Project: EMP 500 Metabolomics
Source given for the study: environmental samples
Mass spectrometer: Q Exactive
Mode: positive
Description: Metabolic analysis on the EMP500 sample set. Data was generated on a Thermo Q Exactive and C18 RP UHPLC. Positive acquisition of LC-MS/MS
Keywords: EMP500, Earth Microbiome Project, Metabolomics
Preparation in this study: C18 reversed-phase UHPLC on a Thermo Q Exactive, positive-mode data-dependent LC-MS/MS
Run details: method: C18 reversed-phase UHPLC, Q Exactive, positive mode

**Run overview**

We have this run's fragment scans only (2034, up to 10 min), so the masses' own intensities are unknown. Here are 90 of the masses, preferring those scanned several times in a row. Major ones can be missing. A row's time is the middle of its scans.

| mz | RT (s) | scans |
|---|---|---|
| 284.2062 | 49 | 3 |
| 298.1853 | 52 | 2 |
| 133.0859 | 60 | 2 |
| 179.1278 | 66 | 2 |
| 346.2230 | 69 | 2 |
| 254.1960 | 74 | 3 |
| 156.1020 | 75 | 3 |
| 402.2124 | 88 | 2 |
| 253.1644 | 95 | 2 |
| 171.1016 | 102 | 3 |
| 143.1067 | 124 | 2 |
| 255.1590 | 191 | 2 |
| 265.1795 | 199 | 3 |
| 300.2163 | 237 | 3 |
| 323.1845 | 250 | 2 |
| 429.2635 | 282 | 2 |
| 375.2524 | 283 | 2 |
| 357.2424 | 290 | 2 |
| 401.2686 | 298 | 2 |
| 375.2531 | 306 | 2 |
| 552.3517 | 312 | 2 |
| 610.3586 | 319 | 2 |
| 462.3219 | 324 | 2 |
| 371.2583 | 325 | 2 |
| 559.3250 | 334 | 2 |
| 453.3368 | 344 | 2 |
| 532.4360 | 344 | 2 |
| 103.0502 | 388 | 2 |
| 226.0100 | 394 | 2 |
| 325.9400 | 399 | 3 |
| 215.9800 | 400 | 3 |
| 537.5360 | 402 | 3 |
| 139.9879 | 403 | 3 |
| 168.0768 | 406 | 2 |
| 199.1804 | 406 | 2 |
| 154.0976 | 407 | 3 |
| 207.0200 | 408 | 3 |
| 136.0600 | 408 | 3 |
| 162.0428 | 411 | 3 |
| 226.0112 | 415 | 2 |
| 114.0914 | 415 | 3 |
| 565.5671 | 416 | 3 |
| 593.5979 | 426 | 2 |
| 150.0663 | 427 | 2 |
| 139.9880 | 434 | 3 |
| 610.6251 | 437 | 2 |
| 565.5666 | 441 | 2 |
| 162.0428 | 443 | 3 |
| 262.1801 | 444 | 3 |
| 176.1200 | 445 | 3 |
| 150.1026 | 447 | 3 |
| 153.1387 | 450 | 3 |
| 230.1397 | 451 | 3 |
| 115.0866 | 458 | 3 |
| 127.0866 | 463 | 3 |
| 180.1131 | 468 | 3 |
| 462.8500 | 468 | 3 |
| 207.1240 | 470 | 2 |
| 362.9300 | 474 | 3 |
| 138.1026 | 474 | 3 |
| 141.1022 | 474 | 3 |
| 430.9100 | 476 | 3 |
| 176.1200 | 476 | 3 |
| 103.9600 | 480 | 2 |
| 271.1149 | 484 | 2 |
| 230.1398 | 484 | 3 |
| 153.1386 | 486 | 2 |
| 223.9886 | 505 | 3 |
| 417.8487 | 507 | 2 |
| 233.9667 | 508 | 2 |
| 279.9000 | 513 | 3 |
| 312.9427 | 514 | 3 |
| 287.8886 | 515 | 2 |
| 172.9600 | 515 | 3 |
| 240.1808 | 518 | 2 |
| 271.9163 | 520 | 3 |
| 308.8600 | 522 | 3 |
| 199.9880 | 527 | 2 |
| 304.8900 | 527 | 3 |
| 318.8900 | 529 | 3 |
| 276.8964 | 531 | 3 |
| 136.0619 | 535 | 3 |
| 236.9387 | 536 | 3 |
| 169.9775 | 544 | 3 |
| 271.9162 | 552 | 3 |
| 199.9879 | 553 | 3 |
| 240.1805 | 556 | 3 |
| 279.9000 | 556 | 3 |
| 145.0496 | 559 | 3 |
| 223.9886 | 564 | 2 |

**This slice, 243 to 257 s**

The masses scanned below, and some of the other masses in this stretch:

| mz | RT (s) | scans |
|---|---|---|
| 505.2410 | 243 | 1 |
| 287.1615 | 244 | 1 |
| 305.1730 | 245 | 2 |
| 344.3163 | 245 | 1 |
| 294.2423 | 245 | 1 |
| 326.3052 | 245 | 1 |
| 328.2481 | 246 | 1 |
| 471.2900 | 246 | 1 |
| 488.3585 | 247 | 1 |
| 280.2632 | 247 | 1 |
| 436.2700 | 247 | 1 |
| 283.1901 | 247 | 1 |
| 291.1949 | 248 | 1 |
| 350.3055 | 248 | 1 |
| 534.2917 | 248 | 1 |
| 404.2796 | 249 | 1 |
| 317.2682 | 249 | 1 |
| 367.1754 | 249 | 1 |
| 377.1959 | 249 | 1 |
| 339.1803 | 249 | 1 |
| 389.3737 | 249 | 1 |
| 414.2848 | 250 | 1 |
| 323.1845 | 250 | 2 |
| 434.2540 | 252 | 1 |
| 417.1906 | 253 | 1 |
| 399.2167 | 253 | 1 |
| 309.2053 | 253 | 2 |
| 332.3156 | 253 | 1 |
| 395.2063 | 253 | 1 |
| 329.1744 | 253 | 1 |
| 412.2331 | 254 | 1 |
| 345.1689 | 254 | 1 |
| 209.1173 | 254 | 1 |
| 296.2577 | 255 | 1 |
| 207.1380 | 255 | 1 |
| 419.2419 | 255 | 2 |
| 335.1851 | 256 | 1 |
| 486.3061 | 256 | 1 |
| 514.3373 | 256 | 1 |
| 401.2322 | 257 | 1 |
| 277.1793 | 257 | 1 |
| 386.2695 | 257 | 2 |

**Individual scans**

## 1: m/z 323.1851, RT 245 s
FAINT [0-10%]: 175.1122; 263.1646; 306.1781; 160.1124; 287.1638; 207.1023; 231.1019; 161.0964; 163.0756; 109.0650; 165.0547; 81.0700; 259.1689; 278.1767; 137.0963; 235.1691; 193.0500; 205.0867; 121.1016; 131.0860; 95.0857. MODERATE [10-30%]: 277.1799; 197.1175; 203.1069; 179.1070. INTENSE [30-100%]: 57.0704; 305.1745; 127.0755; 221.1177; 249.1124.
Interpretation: Ion formula C18H27O5+; adduct and structure open.
Assigned peaks:
- 57.0704: C4H9+
- 81.0700: C6H9+
- 95.0857: C7H11+
- 109.0650: C7H9O+
- 121.1016: C9H13+
- 127.0755: C7H11O2+ (C11H16O3 lost)
- 131.0860: C10H11+ (C8H16O5 lost)
- 137.0963: C9H13O+ (C9H14O4 lost)
- 161.0964: C11H13O+ (C7H14O4 lost)
- 163.0756: C10H11O2+ (C8H16O3 lost)
- 165.0547: C9H9O3+ (C9H18O2 lost)
- 175.1122: C12H15O+ (C6H12O4 lost)
- 179.1070: C11H15O2+ (C7H12O3 lost)
- 193.0500: C10H9O4+ (C8H18O lost)
- 197.1175: C11H17O3+ (C7H10O2 lost)
- 203.1069: C13H15O2+ (C5H12O3 lost)
- 205.0867: C12H13O3+ (C6H14O2 lost)
- 207.1023: C12H15O3+ (C6H12O2 lost)
- 221.1177: C13H17O3+ (C5H10O2 lost)
- 235.1691: C15H23O2+ (C3H4O3 lost)
- 249.1124: C14H17O4+ (C4H10O lost)
- 259.1689: C17H23O2+ (CH2O2 + H2O lost)
- 263.1646: C16H23O3+ (C2H4O2 lost)
- 277.1799: C17H25O3+ (CH2O2 lost)
- 287.1638: C18H23O3+ (2 H2O lost)
- 305.1745: C18H25O4+ (H2O lost)

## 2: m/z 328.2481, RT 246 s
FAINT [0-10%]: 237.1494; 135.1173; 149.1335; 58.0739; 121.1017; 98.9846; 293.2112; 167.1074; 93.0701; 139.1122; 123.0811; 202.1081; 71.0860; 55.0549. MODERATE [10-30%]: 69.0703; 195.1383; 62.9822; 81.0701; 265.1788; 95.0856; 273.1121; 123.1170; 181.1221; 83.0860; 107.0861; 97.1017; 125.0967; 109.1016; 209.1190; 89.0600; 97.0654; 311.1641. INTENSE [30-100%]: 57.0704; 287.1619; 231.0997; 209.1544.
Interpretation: Best ion formula, uncertain: C18H34NO4+.
Assigned peaks:
- 55.0549: C4H7+
- 57.0704: C4H9+
- 69.0703: C5H9+
- 71.0860: C5H11+
- 81.0701: C6H9+
- 83.0860: C6H11+
- 93.0701: C7H9+
- 95.0856: C7H11+
- 97.0654: C6H9O+
- 97.1017: C7H13+
- 107.0861: C8H11+
- 109.1016: C8H13+
- 121.1017: C9H13+
- 123.0811: C8H11O+
- 123.1170: C9H15+
- 125.0967: C8H13O+
- 135.1173: C10H15+ (C8H19NO4 lost)
- 139.1122: C9H15O+ (C9H19NO3 lost)
- 149.1335: C11H17+ (C7H17NO4 lost)
- 167.1074: C10H15O2+ (C8H19NO2 lost)
- 181.1221: C11H17O2+ (C7H17NO2 lost)
- 195.1383: C12H19O2+ (C6H15NO2 lost)
- 202.1081: C9H16NO4+ (C9H18 lost)
- 209.1544: C13H21O2+ (C5H13NO2 lost)
- 265.1788: C16H25O3+
- 293.2112: C18H29O3+ (H2O + NH3 lost)

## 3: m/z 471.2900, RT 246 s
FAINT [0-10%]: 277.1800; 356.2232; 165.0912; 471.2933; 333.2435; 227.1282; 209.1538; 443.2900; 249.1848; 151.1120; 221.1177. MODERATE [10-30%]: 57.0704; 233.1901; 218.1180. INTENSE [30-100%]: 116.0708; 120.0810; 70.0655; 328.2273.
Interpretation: Formula candidates: C24H43N2O5S+, score 0.09. By mass alone: 120.0810 C8H10N+, 116.0708 C5H10NO2+, 70.0655 C4H8N+, 57.0704 C4H9+. Commonly read as 120.0810 (phenylalanine immonium), 70.0655 (proline immonium), though other structures fit.

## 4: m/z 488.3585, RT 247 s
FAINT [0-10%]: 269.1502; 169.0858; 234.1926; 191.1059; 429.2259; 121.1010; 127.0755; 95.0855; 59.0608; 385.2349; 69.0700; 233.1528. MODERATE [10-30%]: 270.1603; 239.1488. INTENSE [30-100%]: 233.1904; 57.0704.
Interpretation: Best ion formula, uncertain: C26H50NO7+.
Assigned peaks:
- 57.0704: C4H9+
- 69.0700: C5H9+
- 95.0855: C7H11+
- 121.1010: C9H13+
- 127.0755: C7H11O2+
- 169.0858: C9H13O3+
- 191.1059: C12H15O2+
- 233.1528: C15H21O2+
- 233.1904: C16H25O+
- 239.1488: C10H23O6+
Ranked candidates for C26H46O7 [M+NH4]+:
- CC(C)(C)CC(C)(C)c1ccc(OCCOCCOCCOCCOCCOCCO)cc1 0.32
- CC(C)CCCCCc1ccccc1OCCOCCOCCOCCOCCOCCO 0.07
- something else 0.61

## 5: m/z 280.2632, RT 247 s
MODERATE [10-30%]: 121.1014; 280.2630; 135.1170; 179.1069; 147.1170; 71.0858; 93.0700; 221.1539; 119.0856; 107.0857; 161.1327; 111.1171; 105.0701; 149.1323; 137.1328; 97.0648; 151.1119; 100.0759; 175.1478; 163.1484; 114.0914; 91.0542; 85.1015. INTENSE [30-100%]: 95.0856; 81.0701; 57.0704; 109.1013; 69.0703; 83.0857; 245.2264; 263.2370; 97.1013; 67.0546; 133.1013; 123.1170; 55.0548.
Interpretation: A weak lead: FA 18:2 amide, C18H33NO, [M+H]+.
Assigned peaks:
- 55.0548: C4H7+
- 57.0704: C4H9+
- 67.0546: C5H7+
- 69.0703: C5H9+
- 71.0858: C5H11+
- 81.0701: C6H9+ (C12H25NO lost)
- 83.0857: C6H11+ (C12H23NO lost)
- 85.1015: C6H13+ (C12H21NO lost)
- 91.0542: C7H7+
- 93.0700: C7H9+ (C11H25NO lost)
- 95.0856: C7H11+ (C11H23NO lost)
- 97.0648: C6H9O+ (C12H25N lost)
- 97.1013: C7H13+ (C11H21NO lost)
- 100.0759: C5H10NO+ (C13H24 lost)
- 105.0701: C8H9+
- 107.0857: C8H11+ (C10H23NO lost)
- 109.1013: C8H13+ (C10H21NO lost)
- 111.1171: C8H15+ (C10H19NO lost)
- 114.0914: C6H12NO+ (C12H22 lost)
- 119.0856: C9H11+
- 121.1014: C9H13+ (C9H21NO lost)
- 123.1170: C9H15+ (C9H19NO lost)
- 133.1013: C10H13+
- 135.1170: C10H15+ (C8H19NO lost)
- 137.1328: C10H17+ (C8H17NO lost)
- 147.1170: C11H15+
- 149.1323: C11H17+ (C7H17NO lost)
- 151.1119: C10H15O+ (C8H19N lost)
- 163.1484: C12H19+ (C6H15NO lost)
- 245.2264: C18H29+ (H2O + NH3 lost)
- 263.2370: C18H31O+ (NH3 lost)
- 280.2630: C18H34NO+ (precursor)

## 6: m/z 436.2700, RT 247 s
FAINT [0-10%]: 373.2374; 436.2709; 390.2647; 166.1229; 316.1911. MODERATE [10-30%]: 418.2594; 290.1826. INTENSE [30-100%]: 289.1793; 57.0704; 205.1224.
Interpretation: C24H38NO6+; most likely C24H37NO6 as [M+H]+. No structure assigned.
Assigned peaks:
- 57.0704: C4H9+
- 166.1229: C10H16NO+
- 205.1224: C13H17O2+
- 289.1793: C18H25O3+ (C6H13NO3 lost)
- 316.1911: C19H26NO3+ (C5H12O3 lost)
- 373.2374: C23H33O4+ (CH5NO2 lost)
- 390.2647: C23H36NO4+ (CH2O2 lost)
- 418.2594: C24H36NO5+ (H2O lost)
- 436.2709: C24H38NO6+ (precursor)

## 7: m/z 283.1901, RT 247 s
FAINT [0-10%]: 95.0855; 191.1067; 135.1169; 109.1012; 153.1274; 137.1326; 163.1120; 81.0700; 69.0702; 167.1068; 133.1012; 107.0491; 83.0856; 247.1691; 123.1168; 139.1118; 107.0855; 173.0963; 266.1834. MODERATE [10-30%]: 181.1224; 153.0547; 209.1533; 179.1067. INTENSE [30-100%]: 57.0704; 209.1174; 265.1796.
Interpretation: C16H27O4+; most likely C16H26O4 as [M+H]+. No structure assigned.
Assigned peaks:
- 57.0704: C4H9+
- 69.0702: C5H9+
- 81.0700: C6H9+
- 83.0856: C6H11+
- 95.0855: C7H11+ (C9H16O4 lost)
- 107.0491: C7H7O+ (C9H20O3 lost)
- 107.0855: C8H11+ (C8H16O4 lost)
- 109.1012: C8H13+ (C8H14O4 lost)
- 123.1168: C9H15+ (C7H12O4 lost)
- 133.1012: C10H13+ (C6H14O4 lost)
- 135.1169: C10H15+ (C6H12O4 lost)
- 137.1326: C10H17+ (C6H10O4 lost)
- 139.1118: C9H15O+ (C7H12O3 lost)
- 153.0547: C8H9O3+ (C8H18O lost)
- 153.1274: C10H17O+ (C6H10O3 lost)
- 163.1120: C11H15O+ (C5H12O3 lost)
- 167.1068: C10H15O2+ (C6H12O2 lost)
- 179.1067: C11H15O2+ (C5H12O2 lost)
- 181.1224: C11H17O2+ (C5H10O2 lost)
- 209.1174: C12H17O3+ (C4H10O lost)
- 209.1533: C13H21O2+ (C3H6O2 lost)
- 247.1691: C16H23O2+ (2 H2O lost)
- 265.1796: C16H25O3+ (H2O lost)

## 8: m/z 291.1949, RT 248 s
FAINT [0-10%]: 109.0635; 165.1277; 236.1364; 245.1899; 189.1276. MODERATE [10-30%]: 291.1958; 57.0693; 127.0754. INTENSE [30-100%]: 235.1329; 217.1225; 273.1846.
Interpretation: Ion formula C18H27O3+; adduct and structure open.
Assigned peaks:
- 57.0693: C4H9+
- 127.0754: C7H11O2+ (C11H16O lost)
- 165.1277: C11H17O+ (C7H10O2 lost)
- 189.1276: C13H17O+ (C5H10O2 lost)
- 217.1225: C14H17O2+ (C4H10O lost)
- 235.1329: C14H19O3+ (C4H8 lost)
- 245.1899: C17H25O+ (CH2O2 lost)
- 273.1846: C18H25O2+ (H2O lost)
- 291.1958: C18H27O3+ (precursor)

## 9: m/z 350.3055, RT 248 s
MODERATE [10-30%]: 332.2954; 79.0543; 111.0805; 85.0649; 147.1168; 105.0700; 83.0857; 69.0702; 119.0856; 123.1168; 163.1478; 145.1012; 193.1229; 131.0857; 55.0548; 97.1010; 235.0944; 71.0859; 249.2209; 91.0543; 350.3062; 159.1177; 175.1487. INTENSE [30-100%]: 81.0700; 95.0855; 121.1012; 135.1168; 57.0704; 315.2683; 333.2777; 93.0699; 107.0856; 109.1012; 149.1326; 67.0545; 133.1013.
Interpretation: Ion formula C22H40NO2+; adduct and structure open.
Assigned peaks:
- 55.0548: C4H7+
- 57.0704: C4H9+
- 67.0545: C5H7+
- 69.0702: C5H9+
- 71.0859: C5H11+
- 79.0543: C6H7+
- 81.0700: C6H9+
- 83.0857: C6H11+
- 85.0649: C5H9O+
- 91.0543: C7H7+
- 93.0699: C7H9+
- 95.0855: C7H11+
- 97.1010: C7H13+
- 105.0700: C8H9+
- 107.0856: C8H11+
- 109.1012: C8H13+
- 111.0805: C7H11O+
- 119.0856: C9H11+
- 121.1012: C9H13+
- 123.1168: C9H15+
- 131.0857: C10H11+
- 133.1013: C10H13+
- 135.1168: C10H15+
- 145.1012: C11H13+
- 147.1168: C11H15+
- 149.1326: C11H17+
- 159.1177: C12H15+
- 163.1478: C12H19+ (C10H21NO2 lost)
- 175.1487: C13H19+ (C9H21NO2 lost)
- 193.1229: C12H17O2+ (C10H23N lost)
- 249.2209: C17H29O+ (C5H11NO lost)
- 315.2683: C22H35O+ (H2O + NH3 lost)
- 332.2954: C22H38NO+ (H2O lost)
- 333.2777: C22H37O2+ (NH3 lost)
- 350.3062: C22H40NO2+ (precursor)

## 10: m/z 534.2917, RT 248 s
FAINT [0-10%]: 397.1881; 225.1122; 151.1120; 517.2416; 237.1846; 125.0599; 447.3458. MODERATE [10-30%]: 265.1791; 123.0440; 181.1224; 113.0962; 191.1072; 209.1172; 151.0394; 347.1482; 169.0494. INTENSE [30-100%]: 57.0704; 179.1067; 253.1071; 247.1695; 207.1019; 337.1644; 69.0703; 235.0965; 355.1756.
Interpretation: C25H44NO11+; most likely C25H40O11 as [M+NH4]+. No structure assigned.
Assigned peaks:
- 57.0704: C4H9+
- 69.0703: C5H9+
- 113.0962: C7H13O+
- 123.0440: C7H7O2+
- 125.0599: C7H9O2+
- 151.0394: C8H7O3+
- 151.1120: C10H15O+
- 169.0494: C8H9O4+
- 179.1067: C11H15O2+
- 181.1224: C11H17O2+
- 191.1072: C12H15O2+
- 207.1019: C12H15O3+
- 209.1172: C12H17O3+
- 225.1122: C12H17O4+
- 235.0965: C13H15O4+
- 237.1846: C15H25O2+
- 247.1695: C16H23O2+
- 253.1071: C13H17O5+
- 265.1791: C16H25O3+
- 355.1756: C18H27O7+ (C7H17NO4 lost)

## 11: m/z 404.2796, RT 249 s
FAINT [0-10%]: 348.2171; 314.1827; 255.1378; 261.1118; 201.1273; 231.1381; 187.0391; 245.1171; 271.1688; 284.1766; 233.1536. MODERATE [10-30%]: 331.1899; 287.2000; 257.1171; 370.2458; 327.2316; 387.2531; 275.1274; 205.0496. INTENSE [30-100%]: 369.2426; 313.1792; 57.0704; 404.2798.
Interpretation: Ion formula C24H38NO4+; adduct and structure open.
Assigned peaks:
- 57.0704: C4H9+
- 187.0391: C11H7O3+
- 201.1273: C14H17O+
- 205.0496: C11H9O4+ (C13H29N lost)
- 231.1381: C15H19O2+ (C9H19NO2 lost)
- 233.1536: C15H21O2+ (C9H17NO2 lost)
- 245.1171: C15H17O3+ (C9H21NO lost)
- 261.1118: C15H17O4+ (C9H21N lost)
- 271.1688: C18H23O2+ (C6H15NO2 lost)
- 275.1274: C16H19O4+ (C8H19N lost)
- 287.2000: C19H27O2+ (C5H11NO2 lost)
- 327.2316: C22H31O2+ (C2H7NO2 lost)
- 331.1899: C20H27O4+ (C4H11N lost)
- 348.2171: C20H30NO4+ (C4H8 lost)
- 369.2426: C24H33O3+ (H2O + NH3 lost)
- 387.2531: C24H35O4+ (NH3 lost)
- 404.2798: C24H38NO4+ (precursor)

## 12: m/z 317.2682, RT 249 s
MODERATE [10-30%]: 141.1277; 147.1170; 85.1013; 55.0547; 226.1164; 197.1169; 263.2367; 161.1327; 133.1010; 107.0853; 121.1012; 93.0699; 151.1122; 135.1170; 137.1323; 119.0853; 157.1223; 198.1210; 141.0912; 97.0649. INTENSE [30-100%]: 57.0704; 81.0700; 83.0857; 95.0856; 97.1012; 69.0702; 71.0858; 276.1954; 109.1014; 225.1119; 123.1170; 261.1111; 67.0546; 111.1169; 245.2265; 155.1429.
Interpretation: Tentatively 9,10-Dihydroxystearic acid, CCCCCCCCC(O)C(O)CCCCCCCC(=O)O or a related isomer (C18H36O4, [M+H]+).
Assigned peaks:
- 55.0547: C4H7+
- 57.0704: C4H9+
- 67.0546: C5H7+
- 69.0702: C5H9+
- 71.0858: C5H11+
- 81.0700: C6H9+
- 83.0857: C6H11+
- 85.1013: C6H13+
- 93.0699: C7H9+
- 95.0856: C7H11+
- 97.0649: C6H9O+
- 97.1012: C7H13+
- 107.0853: C8H11+
- 109.1014: C8H13+
- 111.1169: C8H15+
- 119.0853: C9H11+
- 121.1012: C9H13+
- 123.1170: C9H15+
- 133.1010: C10H13+
- 135.1170: C10H15+
- 137.1323: C10H17+
- 141.0912: C8H13O2+
- 141.1277: C9H17O+ (C9H20O3 lost)
- 147.1170: C11H15+
- 151.1122: C10H15O+
- 155.1429: C10H19O+ (C8H18O3 lost)
- 157.1223: C9H17O2+ (C9H20O2 lost)
- 161.1327: C12H17+
- 245.2265: C18H29+
- 263.2367: C18H31O+ (3 H2O lost)
Ranked candidates for C18H36O4 [M+H]+:
- 9,10-Dihydroxystearic acid, CCCCCCCCC(O)C(O)CCCCCCCC(=O)O 0.08
- 6,7-dihydroxyoctadecanoic acid, CCCCCCCCCCCC(O)C(O)CCCCC(=O)O 0.04
- something else 0.88

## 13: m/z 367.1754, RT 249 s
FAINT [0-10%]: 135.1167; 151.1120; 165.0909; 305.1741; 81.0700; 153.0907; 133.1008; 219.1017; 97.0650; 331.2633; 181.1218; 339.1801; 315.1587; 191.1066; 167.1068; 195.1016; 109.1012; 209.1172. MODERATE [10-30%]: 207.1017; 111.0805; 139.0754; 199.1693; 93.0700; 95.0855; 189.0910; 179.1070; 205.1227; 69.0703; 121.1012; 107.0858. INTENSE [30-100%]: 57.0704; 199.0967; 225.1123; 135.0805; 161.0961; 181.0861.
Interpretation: Best ion formula, uncertain: C19H27O7+.
Assigned peaks:
- 57.0704: C4H9+
- 69.0703: C5H9+
- 81.0700: C6H9+
- 93.0700: C7H9+
- 95.0855: C7H11+
- 97.0650: C6H9O+
- 107.0858: C8H11+
- 109.1012: C8H13+
- 111.0805: C7H11O+
- 121.1012: C9H13+
- 133.1008: C10H13+
- 135.0805: C9H11O+
- 135.1167: C10H15+
- 139.0754: C8H11O2+
- 151.1120: C10H15O+
- 153.0907: C9H13O2+
- 161.0961: C11H13O+
- 165.0909: C10H13O2+
- 167.1068: C10H15O2+
- 179.1070: C11H15O2+ (C8H12O5 lost)
- 181.0861: C10H13O3+ (C9H14O4 lost)
- 181.1218: C11H17O2+ (C8H10O5 lost)
- 189.0910: C12H13O2+ (C7H14O5 lost)
- 191.1066: C12H15O2+ (C7H12O5 lost)
- 195.1016: C11H15O3+ (C8H12O4 lost)
- 199.0967: C10H15O4+ (C9H12O3 lost)
- 199.1693: C12H23O2+ (C7H4O5 lost)
- 205.1227: C13H17O2+ (C6H10O5 lost)
- 207.1017: C12H15O3+ (C7H12O4 lost)
- 209.1172: C12H17O3+ (C7H10O4 lost)
- 219.1017: C13H15O3+ (C6H12O4 lost)
- 225.1123: C12H17O4+ (C7H10O3 lost)
- 305.1741: C18H25O4+ (CH2O3 lost)
- 339.1801: C18H27O6+ (CO lost)

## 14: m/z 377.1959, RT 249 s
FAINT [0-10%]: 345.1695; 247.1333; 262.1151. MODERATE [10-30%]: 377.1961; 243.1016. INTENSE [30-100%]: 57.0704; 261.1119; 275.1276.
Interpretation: Tentatively C=C1C(=O)OC2C=C(C)CCC=C(C=O)C(OC)C(OC(=O)C(C)CC)C12 or a related isomer (C21H28O6, [M+H]+).
Assigned peaks:
- 57.0704: C4H9+
- 243.1016: C15H15O3+ (C6H14O3 lost)
- 247.1333: C15H19O3+ (C6H10O3 lost)
- 261.1119: C15H17O4+ (C6H12O2 lost)
- 275.1276: C16H19O4+ (C5H10O2 lost)
- 345.1695: C20H25O5+ (CH4O lost)
- 377.1961: C21H29O6+ (precursor)

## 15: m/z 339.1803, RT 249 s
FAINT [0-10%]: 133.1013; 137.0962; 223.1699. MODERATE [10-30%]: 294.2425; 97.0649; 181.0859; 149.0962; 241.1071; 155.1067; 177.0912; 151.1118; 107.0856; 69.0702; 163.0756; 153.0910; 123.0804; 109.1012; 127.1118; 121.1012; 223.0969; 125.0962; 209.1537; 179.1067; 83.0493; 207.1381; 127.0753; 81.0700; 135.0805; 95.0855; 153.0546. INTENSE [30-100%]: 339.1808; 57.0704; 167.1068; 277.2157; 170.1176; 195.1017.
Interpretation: Ion formula C18H27O6+; adduct and structure open.
Assigned peaks:
- 57.0704: C4H9+
- 69.0702: C5H9+
- 81.0700: C6H9+
- 83.0493: C5H7O+
- 95.0855: C7H11+
- 97.0649: C6H9O+
- 107.0856: C8H11+
- 109.1012: C8H13+
- 121.1012: C9H13+
- 123.0804: C8H11O+
- 125.0962: C8H13O+
- 127.0753: C7H11O2+
- 127.1118: C8H15O+
- 133.1013: C10H13+
- 135.0805: C9H11O+
- 137.0962: C9H13O+
- 149.0962: C10H13O+ (C8H14O5 lost)
- 151.1118: C10H15O+ (C8H12O5 lost)
- 153.0546: C8H9O3+ (C10H18O3 lost)
- 153.0910: C9H13O2+ (C9H14O4 lost)
- 155.1067: C9H15O2+ (C9H12O4 lost)
- 163.0756: C10H11O2+ (C8H16O4 lost)
- 167.1068: C10H15O2+ (C8H12O4 lost)
- 177.0912: C11H13O2+ (C7H14O4 lost)
- 179.1067: C11H15O2+ (C7H12O4 lost)
- 181.0859: C10H13O3+ (C8H14O3 lost)
- 195.1017: C11H15O3+ (C7H12O3 lost)
- 207.1381: C13H19O2+ (C5H8O4 lost)
- 209.1537: C13H21O2+ (C5H6O4 lost)
- 223.0969: C12H15O4+ (C6H12O2 lost)
- 223.1699: C14H23O2+ (C4H4O4 lost)
- 241.1071: C12H17O5+ (C6H10O lost)
- 339.1808: C18H27O6+ (precursor)

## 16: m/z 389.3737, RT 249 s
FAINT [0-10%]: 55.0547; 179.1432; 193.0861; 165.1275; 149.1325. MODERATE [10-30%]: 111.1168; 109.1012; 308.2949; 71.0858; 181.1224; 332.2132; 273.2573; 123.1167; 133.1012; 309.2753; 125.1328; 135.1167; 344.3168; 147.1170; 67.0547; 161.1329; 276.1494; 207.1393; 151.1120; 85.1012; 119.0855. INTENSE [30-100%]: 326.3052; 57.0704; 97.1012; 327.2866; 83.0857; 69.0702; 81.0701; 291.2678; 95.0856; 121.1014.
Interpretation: Formula candidates: C22H49N2O3+, score 0.23. Mass differences fit C2H7N to 344.3168. By mass alone: 161.1329 C12H17+, 149.1325 C11H17+, 147.1170 C11H15+, 135.1167 C10H15+, 133.1012 C10H13+, 125.1328 C9H17+, 123.1167 C9H15+, 121.1014 C9H13+, 119.0855 C9H11+, 111.1168 C8H15+, 109.1012 C8H13+, 97.1012 C7H13+, 95.0856 C7H11+, 85.1012 C6H13+, 83.0857 C6H11+, 81.0701 C6H9+, 71.0858 C5H11+, 69.0702 C5H9+, 67.0547 C5H7+, 57.0704 C4H9+, 55.0547 C4H7+.

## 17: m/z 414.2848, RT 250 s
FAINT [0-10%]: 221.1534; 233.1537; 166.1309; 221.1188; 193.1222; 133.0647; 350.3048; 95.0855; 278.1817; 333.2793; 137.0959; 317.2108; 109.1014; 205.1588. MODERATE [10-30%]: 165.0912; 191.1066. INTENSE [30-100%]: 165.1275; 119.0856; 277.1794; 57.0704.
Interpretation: C22H40NO6+; most likely C22H36O6 as [M+NH4]+. No structure assigned.
Assigned peaks:
- 57.0704: C4H9+
- 95.0855: C7H11+
- 109.1014: C8H13+
- 119.0856: C9H11+
- 133.0647: C9H9O+
- 137.0959: C9H13O+
- 165.0912: C10H13O2+
- 165.1275: C11H17O+
- 191.1066: C12H15O2+
- 193.1222: C12H17O2+
- 205.1588: C14H21O+
- 221.1188: C13H17O3+
- 221.1534: C14H21O2+ (C8H19NO4 lost)
- 317.2108: C20H29O3+

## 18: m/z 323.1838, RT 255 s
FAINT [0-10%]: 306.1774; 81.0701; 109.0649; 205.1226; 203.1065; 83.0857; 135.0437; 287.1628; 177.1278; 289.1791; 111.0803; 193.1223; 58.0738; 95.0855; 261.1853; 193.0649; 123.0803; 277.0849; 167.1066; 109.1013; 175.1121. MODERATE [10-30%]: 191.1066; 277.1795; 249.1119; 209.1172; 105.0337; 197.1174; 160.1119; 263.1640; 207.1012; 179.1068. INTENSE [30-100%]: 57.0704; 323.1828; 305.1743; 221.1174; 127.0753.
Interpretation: Formula candidates: C18H27O5+, score 0.90. Under C18H27O5+: fragments: 305.1743 C18H25O4+, 287.1628 C18H23O3+, 277.1795 C17H25O3+, 263.1640 C16H23O3+, 261.1853 C17H25O2+, 249.1119 C14H17O4+, 221.1174 C13H17O3+, 209.1172 C12H17O3+, 207.1012 C12H15O3+, 205.1226 C13H17O2+, 203.1065 C13H15O2+, 197.1174 C11H17O3+, 193.1223 C12H17O2+, 191.1066 C12H15O2+, 179.1068 C11H15O2+, 177.1278 C12H17O+, 175.1121 C12H15O+, 167.1066 C10H15O2+, 135.0437 C8H7O2+, 127.0753 C7H11O2+, 123.0803 C8H11O+, 111.0803 C7H11O+, 109.1013 C8H13+, 109.0649 C7H9O+, 105.0337 C7H5O+, 95.0855 C7H11+, 83.0857 C6H11+, 81.0701 C6H9+, 57.0704 C4H9+. Mass differences fit H2O to 305.1743, CH2O2 to 277.1795, C2H4O2 to 263.1640.

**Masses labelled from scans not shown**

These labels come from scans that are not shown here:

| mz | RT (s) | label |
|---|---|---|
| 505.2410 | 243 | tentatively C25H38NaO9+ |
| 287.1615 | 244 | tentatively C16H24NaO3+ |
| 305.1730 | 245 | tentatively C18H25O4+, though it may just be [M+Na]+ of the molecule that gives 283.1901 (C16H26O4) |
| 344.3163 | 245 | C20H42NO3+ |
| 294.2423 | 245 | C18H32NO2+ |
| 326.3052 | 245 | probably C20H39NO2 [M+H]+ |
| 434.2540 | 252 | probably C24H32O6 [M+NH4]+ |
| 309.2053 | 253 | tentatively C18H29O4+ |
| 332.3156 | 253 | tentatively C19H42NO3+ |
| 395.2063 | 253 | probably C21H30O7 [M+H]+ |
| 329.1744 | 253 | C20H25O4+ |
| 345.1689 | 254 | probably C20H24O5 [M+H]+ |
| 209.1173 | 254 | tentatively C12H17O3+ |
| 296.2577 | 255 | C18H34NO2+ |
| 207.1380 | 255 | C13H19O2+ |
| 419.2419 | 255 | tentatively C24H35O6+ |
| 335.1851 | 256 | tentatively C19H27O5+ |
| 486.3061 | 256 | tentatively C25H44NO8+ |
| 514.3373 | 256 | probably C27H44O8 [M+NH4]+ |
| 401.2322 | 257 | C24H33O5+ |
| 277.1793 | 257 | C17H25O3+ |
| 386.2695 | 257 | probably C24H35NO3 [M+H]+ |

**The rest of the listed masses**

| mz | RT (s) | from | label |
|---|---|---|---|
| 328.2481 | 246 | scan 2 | tentatively C18H34NO4+ |
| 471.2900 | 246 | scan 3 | unassigned |
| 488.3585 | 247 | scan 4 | tentatively C26H50NO7+ |
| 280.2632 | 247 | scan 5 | tentatively FA 18:2 amide, C18H33NO [M+H]+ |
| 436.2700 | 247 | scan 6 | probably C24H37NO6 [M+H]+ |
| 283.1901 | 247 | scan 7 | probably C16H26O4 [M+H]+ |
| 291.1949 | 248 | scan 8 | C18H27O3+ |
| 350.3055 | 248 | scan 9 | C22H40NO2+ |
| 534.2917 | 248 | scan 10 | probably C25H40O11 [M+NH4]+ |
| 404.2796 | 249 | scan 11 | C24H38NO4+ |
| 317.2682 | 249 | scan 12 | tentatively 9,10-Dihydroxystearic acid or an isomer, C18H36O4 [M+H]+ |
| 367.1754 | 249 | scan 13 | tentatively C19H27O7+ |
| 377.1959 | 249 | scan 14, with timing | tentatively C=C1C(=O)OC2C=C(C)CCC=C(C=O)C(OC)C(OC(=O)C(C)CC)C12 or an isomer, C21H28O6 [M+H]+, though it may just be [M+H-H2O]+ of the molecule that gives 395.2063 (C21H30O7) |
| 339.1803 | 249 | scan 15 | C18H27O6+ |
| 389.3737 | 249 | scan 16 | unassigned |
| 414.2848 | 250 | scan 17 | probably C22H36O6 [M+NH4]+ |
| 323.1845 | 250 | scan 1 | C18H27O5+ |
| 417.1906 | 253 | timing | probably [M+Na]+ of the molecule that gives 395.2063 (C21H30O7) |
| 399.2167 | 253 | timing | probably [M+H-H2O]+ of the molecule that gives 434.2540 (C24H32O6) |
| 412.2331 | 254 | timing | probably [M+NH4]+ of the molecule that gives 395.2063 (C21H30O7) |

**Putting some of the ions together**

- At 252 s, 2 masses probably come from one molecule, C24H32O6: 434.2540 [M+NH4]+ and 399.2167 [M+H-H2O]+.
- At 253 s, 3 masses probably come from one molecule, C21H30O7: 395.2063 [M+H]+, 417.1906 [M+Na]+ and 412.2331 [M+NH4]+.